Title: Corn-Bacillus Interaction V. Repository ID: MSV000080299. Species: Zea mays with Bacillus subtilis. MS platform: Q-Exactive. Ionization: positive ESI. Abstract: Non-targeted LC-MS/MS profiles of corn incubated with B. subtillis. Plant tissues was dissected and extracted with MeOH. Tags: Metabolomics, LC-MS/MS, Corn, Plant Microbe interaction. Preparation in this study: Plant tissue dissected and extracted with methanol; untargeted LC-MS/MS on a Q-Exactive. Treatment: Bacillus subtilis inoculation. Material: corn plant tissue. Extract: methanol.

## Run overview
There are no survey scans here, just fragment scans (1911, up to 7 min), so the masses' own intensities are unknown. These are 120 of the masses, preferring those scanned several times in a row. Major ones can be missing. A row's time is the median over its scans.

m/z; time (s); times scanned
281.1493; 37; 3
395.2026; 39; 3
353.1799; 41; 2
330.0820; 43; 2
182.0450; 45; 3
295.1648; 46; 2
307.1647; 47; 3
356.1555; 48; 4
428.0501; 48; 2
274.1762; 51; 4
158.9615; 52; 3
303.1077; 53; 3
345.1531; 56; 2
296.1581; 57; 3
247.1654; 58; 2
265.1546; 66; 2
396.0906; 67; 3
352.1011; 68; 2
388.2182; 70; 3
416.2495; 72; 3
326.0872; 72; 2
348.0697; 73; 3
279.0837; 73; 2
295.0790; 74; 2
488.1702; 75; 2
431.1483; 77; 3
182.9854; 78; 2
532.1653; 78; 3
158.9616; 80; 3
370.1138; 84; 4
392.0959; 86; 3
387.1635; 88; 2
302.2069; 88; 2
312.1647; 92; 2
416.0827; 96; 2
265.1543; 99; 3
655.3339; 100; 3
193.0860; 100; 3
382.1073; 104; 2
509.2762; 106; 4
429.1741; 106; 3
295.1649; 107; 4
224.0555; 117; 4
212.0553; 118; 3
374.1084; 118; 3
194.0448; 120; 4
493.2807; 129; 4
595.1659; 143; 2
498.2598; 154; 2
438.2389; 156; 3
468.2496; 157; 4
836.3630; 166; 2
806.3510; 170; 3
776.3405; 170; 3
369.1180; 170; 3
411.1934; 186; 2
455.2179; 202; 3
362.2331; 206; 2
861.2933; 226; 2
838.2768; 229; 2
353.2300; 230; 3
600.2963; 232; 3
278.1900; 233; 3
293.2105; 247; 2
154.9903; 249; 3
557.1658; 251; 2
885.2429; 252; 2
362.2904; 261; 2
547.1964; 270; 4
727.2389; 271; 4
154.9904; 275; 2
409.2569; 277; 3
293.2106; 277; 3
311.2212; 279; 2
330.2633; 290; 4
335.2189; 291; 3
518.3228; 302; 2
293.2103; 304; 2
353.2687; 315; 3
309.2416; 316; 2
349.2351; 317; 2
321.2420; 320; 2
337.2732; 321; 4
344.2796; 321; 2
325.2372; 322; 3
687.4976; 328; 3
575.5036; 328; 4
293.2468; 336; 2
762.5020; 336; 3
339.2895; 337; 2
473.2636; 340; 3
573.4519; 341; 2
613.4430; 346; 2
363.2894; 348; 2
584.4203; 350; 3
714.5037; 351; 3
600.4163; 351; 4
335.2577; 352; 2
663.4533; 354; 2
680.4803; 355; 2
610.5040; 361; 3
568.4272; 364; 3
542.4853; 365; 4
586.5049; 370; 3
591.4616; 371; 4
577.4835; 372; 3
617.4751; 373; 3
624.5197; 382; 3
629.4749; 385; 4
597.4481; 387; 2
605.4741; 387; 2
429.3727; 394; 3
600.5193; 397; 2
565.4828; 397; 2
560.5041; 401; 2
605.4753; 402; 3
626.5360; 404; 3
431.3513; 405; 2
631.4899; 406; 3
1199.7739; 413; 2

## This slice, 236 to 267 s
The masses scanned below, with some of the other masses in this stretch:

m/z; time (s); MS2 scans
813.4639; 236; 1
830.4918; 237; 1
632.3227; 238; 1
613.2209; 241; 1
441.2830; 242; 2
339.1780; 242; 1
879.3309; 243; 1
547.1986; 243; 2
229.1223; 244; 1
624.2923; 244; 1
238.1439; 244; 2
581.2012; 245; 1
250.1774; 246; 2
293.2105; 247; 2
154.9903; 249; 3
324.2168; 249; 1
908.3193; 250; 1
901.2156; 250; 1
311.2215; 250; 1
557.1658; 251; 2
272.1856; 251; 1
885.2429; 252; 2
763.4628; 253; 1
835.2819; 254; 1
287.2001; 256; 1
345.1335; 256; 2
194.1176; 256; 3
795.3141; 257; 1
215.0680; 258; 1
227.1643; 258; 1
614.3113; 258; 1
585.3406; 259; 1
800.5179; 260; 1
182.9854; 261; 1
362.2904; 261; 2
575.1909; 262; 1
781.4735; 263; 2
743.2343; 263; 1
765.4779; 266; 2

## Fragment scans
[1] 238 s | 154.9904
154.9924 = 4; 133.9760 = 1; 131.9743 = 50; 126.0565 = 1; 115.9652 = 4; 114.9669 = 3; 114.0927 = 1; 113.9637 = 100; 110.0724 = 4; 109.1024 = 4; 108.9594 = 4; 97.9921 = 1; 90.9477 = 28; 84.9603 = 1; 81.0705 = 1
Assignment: Reads as inorganic or metal-containing ion. Confidence 0.80.

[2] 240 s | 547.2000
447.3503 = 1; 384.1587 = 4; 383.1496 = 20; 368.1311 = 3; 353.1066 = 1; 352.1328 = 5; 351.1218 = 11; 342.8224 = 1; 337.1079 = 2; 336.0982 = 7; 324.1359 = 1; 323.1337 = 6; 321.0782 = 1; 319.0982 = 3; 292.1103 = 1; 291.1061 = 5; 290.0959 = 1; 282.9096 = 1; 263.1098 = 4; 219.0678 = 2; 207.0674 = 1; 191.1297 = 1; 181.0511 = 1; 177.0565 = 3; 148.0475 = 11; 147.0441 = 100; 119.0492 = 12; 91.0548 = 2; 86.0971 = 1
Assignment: Ion formula probably C31H31O9+. A better scan would help confirm this. Confidence 0.66.
Annotated peaks:
  119.0492: C8H7O+
  147.0441: C9H7O2+
  291.1061: C12H19O8+
  351.1218: C21H19O5+
  383.1496: C22H23O6+

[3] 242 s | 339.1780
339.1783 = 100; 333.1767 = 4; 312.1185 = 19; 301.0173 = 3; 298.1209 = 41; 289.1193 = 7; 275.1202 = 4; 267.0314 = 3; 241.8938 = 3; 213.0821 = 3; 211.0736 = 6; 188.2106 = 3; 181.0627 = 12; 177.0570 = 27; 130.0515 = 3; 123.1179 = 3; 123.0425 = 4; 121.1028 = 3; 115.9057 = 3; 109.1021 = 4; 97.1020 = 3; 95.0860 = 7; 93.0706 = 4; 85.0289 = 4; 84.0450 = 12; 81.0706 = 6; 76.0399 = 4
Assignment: Ion formula probably C18H27O6+. The call may need more than this one scan. Much of the strong signal is not assigned to this ion.

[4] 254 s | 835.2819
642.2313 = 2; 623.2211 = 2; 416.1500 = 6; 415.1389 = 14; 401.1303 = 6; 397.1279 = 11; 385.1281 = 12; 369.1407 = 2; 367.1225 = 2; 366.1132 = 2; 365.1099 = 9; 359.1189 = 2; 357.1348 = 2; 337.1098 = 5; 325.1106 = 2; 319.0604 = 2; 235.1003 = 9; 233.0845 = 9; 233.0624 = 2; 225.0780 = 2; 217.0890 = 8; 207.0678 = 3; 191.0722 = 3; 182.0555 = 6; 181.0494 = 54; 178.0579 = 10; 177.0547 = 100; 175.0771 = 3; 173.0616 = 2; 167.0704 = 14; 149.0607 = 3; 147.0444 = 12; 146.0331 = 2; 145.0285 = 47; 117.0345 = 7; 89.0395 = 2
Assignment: Ion formula probably C43H47O17+. Confidence 0.81.
Annotated peaks:
  117.0345: C8H5O+
  145.0285: C9H5O2+
  147.0444: C9H7O2+
  167.0704: C9H11O3+
  177.0547: C10H9O3+
  181.0494: C9H9O4+
  365.1099: C14H21O11+
  385.1281: C21H21O7+
  397.1279: C22H21O7+
  415.1389: C22H23O8+

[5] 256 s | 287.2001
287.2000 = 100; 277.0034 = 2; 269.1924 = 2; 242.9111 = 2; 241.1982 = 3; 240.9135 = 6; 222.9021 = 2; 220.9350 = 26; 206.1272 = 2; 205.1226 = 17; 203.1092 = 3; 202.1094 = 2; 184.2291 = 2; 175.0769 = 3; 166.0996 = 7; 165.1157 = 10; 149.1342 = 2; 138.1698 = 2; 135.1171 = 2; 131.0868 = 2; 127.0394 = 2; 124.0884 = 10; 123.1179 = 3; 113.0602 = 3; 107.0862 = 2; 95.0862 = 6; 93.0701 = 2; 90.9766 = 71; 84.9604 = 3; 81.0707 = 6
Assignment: Composition C19H27O2+; not identified further. A better scan would help confirm this.

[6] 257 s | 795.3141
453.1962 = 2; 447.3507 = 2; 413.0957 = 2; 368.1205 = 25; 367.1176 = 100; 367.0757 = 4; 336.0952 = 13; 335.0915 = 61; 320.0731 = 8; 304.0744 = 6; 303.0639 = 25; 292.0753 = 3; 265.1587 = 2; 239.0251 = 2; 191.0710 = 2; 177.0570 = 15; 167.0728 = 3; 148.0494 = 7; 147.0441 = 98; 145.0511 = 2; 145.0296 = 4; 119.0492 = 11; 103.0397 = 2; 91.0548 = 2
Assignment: Ion formula probably C44H47N2O12+. Confidence 0.61.
Annotated peaks:
  119.0492: C8H7O+
  147.0441: C9H7O2+
  177.0570: C13H7N+•
  303.0639: C19H11O4+
  367.1176: C21H19O6+

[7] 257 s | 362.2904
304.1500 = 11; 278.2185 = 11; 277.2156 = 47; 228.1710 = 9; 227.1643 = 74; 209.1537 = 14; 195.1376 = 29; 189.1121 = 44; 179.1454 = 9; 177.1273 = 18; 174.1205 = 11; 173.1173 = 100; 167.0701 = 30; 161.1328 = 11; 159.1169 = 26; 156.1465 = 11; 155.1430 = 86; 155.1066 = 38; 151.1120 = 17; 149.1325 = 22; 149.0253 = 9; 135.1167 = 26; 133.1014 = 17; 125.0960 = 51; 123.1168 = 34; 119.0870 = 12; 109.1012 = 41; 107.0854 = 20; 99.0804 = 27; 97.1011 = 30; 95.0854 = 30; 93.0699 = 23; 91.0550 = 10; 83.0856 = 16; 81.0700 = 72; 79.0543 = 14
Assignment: A weak lead: FA 19:1;O3, C19H36O5, [M+NH4]+. Confidence 0.69.
Annotated peaks:
  79.0543: C6H7+
  81.0700: C6H9+
  83.0856: C6H11+
  91.0550: C7H7+
  93.0699: C7H9+
  95.0854: C7H11+
  97.1011: C7H13+
  99.0804: C6H11O+
  107.0854: C8H11+
  109.1012: C8H13+
  123.1168: C9H15+
  125.0960: C8H13O+
  133.1014: C10H13+
  135.1167: C10H15+
  149.1325: C11H17+
  151.1120: C10H15O+
  155.1066: C9H15O2+
  155.1430: C10H19O+
  159.1169: C12H15+
  161.1328: C12H17+
  167.0701: C9H11O3+
  173.1173: C9H17O3+
  177.1273: C12H17O+
  189.1121: C9H17O4+
  195.1376: C12H19O2+
  277.2156: C18H29O2+

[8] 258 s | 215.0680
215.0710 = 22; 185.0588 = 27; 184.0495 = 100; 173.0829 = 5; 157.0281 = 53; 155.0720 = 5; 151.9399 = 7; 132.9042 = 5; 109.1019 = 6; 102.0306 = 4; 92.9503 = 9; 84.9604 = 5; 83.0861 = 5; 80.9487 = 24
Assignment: Composition C11H12NaO3+; not identified further. Another ion of the same compound would help confirm this.

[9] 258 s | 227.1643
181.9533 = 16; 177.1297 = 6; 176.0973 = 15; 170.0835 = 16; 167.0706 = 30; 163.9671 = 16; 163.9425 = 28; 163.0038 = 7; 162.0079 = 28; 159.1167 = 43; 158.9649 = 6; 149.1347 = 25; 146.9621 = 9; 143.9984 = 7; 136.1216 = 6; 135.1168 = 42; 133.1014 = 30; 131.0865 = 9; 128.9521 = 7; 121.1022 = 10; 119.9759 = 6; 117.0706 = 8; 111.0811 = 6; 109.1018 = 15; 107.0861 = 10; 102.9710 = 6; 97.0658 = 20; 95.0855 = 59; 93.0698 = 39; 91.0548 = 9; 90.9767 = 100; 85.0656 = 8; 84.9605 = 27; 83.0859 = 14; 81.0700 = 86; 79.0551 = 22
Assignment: Ion C13H23O3+, likely [M+H]+ of C13H22O3; structure open. Confidence 0.86.
Chance of each structure for C13H22O3 [M+H]+:
  methyl 7-(2-oxocyclopentyl)heptanoate, COC(=O)CCCCCCC1CCCC1=O 0.10
  Methyl dihydrojasmonate, CCCCCC1C(=O)CCC1CC(=O)OC 0.03
  something else 0.87
Annotated peaks:
  79.0551: C6H7+
  81.0700: C6H9+
  83.0859: C6H11+
  85.0656: C5H9O+
  91.0548: C7H7+
  93.0698: C7H9+
  95.0855: C7H11+
  97.0658: C6H9O+
  107.0861: C8H11+
  109.1018: C8H13+
  111.0811: C7H11O+
  117.0706: C9H9+
  121.1022: C9H13+
  131.0865: C10H11+
  133.1014: C10H13+
  135.1168: C10H15+
  159.1167: C12H15+

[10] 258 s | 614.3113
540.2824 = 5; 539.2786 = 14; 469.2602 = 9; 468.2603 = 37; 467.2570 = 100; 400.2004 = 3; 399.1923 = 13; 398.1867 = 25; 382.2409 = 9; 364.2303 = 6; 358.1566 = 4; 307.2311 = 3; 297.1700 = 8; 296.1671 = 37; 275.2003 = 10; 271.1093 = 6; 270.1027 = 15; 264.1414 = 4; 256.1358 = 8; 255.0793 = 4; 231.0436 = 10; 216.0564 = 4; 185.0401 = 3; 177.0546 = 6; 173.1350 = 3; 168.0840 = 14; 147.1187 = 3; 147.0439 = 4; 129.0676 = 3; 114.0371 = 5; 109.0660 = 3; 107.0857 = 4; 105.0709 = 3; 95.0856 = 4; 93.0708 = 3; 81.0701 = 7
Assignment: Ion C29H48N3O9S+, likely [M+H]+ of C29H47N3O9S; structure open. Confidence 0.75. Likely class: Carboxylic acids and derivatives. Another ion of the same compound would help confirm this.
Annotated peaks:
  81.0701: C6H9+
  95.0856: C7H11+
  114.0371: C5H8NS+
  147.0439: C9H7O2+
  168.0840: C9H14NS+
  177.0546: C10H9O3+
  256.1358: C13H22NO2S+
  264.1414: C15H22NOS+
  270.1027: C18H12N3+
  275.2003: C18H27O2+
  296.1671: C16H26NO2S+
  539.2786: C27H43N2O7S+

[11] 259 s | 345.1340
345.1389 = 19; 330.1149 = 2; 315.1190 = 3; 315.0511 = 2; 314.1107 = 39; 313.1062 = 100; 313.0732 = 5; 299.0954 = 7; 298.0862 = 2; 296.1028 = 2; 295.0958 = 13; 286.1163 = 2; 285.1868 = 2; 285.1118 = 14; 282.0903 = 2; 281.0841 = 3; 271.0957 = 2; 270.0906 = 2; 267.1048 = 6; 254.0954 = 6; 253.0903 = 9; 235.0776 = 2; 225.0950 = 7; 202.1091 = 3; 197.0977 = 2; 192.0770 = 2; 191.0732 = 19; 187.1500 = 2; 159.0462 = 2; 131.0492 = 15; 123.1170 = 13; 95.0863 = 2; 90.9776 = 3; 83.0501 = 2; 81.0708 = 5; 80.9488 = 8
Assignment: Mass differences fit CH4O to 313.1062, C2H4O2 to 285.1118. Low-mass fragments fit 123.1170 C9H15+, 81.0708 C6H9+. No formula scored well. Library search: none.

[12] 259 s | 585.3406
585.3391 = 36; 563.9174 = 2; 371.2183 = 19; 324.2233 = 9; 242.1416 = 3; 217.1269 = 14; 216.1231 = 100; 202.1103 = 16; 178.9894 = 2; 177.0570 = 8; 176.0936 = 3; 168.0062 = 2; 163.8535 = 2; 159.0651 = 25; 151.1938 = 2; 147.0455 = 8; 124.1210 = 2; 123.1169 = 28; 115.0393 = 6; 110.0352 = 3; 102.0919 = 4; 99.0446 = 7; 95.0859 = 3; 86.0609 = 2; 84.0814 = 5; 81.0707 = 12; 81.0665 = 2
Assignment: Low-mass fragments fit 123.1169 C9H15+, 115.0393 C5H7O3+, 99.0446 C5H7O2+, 81.0707 C6H9+. No formula scored well. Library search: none.

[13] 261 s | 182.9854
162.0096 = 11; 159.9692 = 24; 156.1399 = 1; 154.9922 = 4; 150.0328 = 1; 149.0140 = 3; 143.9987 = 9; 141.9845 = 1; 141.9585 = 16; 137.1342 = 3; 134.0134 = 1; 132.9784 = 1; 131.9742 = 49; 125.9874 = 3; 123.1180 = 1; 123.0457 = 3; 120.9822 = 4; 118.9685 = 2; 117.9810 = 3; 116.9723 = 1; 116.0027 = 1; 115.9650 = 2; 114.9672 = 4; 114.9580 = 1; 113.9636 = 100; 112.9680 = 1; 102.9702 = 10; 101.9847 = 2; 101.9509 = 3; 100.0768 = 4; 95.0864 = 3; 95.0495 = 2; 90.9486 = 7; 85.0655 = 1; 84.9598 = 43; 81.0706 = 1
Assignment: Reads as inorganic or metal-containing ion. Confidence 0.80.

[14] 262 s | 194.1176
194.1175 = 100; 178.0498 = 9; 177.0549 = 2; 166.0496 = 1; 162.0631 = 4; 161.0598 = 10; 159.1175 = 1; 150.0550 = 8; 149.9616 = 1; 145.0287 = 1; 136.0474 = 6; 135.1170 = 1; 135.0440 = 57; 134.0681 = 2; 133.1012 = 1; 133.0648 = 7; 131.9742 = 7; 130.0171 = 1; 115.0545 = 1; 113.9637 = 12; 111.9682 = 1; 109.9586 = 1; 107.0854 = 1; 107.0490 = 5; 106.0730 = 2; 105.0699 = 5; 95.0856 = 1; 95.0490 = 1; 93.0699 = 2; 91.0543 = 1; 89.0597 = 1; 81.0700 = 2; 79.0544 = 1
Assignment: Ion C11H16NO2+, likely [M+H]+ of C11H15NO2; structure open. Confidence 0.71.
Annotated peaks:
  93.0699: C7H9+
  105.0699: C8H9+
  107.0490: C7H7O+
  133.0648: C9H9O+
  135.0440: C8H7O2+
  150.0550: C8H8NO2+
  194.1175: C11H16NO2+ (precursor)

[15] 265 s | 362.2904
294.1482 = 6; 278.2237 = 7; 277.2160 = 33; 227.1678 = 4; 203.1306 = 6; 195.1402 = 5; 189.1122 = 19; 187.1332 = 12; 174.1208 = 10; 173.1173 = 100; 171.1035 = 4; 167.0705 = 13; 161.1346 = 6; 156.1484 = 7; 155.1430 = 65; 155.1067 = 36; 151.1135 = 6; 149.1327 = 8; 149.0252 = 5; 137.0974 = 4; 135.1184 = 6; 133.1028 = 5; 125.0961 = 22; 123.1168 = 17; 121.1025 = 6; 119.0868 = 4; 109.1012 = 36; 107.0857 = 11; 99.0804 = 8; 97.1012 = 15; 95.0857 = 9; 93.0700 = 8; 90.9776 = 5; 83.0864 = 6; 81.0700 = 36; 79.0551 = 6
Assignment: A weak lead: FA 19:1;O3, C19H36O5, [M+NH4]+. Confidence 0.68.
Annotated peaks:
  79.0551: C6H7+
  81.0700: C6H9+
  83.0864: C6H11+
  93.0700: C7H9+
  95.0857: C7H11+
  97.1012: C7H13+
  99.0804: C6H11O+
  107.0857: C8H11+
  109.1012: C8H13+
  123.1168: C9H15+
  125.0961: C8H13O+
  149.1327: C11H17+
  155.1067: C9H15O2+
  155.1430: C10H19O+
  167.0705: C9H11O3+
  173.1173: C9H17O3+
  187.1332: C10H19O3+
  189.1122: C9H17O4+
  277.2160: C18H29O2+

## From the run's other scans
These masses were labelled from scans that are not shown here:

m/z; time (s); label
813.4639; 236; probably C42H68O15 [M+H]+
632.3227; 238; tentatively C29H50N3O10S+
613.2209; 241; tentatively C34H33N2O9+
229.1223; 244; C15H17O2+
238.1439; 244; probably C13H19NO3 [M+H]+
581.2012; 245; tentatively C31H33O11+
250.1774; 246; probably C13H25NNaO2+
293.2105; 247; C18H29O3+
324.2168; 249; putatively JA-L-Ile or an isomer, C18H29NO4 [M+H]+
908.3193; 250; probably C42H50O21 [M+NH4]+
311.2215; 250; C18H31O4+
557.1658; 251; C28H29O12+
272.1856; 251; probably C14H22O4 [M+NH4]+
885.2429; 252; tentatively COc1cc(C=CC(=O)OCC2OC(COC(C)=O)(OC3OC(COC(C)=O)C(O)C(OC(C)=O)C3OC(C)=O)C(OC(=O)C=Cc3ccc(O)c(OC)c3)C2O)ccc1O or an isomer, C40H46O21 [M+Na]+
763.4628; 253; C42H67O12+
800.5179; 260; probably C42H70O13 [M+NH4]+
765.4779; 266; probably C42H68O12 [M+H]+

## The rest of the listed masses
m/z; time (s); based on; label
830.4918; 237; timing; probably [M+NH4]+ of the molecule that gives 813.4639 (C42H68O15)
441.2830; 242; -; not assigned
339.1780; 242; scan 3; tentatively C18H27O6+ (the spectrum may be mixed)
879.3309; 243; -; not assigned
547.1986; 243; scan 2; tentatively C31H31O9+
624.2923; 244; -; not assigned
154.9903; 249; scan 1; probably an inorganic or metal-containing ion
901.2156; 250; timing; probably [M+K]+ of the molecule that gives 885.2429 (C40H46O21)
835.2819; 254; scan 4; tentatively C43H47O17+
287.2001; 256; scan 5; probably C19H27O2+
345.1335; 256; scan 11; not assigned
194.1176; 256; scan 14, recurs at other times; probably C11H15NO2 [M+H]+ (perhaps background, or a peak's tail)
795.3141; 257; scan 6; tentatively C44H47N2O12+
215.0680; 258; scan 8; probably C11H12NaO3+
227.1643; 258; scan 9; probably C13H22O3 [M+H]+
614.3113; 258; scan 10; probably C29H47N3O9S [M+H]+
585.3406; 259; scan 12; not assigned
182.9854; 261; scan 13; probably an inorganic or metal-containing ion
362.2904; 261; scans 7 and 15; tentatively FA 19:1;O3, C19H36O5 [M+NH4]+
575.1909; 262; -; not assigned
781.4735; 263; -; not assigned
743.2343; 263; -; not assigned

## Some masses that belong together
- At 236 s, 2 masses probably come from one molecule, C42H68O15: 813.4639 [M+H]+ and 830.4918 [M+NH4]+.
- At 252 s, 2 masses probably come from one molecule, tentatively COc1cc(C=CC(=O)OCC2OC(COC(C)=O)(OC3OC(COC(C)=O)C(O)C(OC(C)=O)C3OC(C)=O)C(OC(=O)C=Cc3ccc(O)c(OC)c3)C2O)ccc1O or an isomer (C40H46O21): 885.2429 [M+Na]+ and 901.2156 [M+K]+.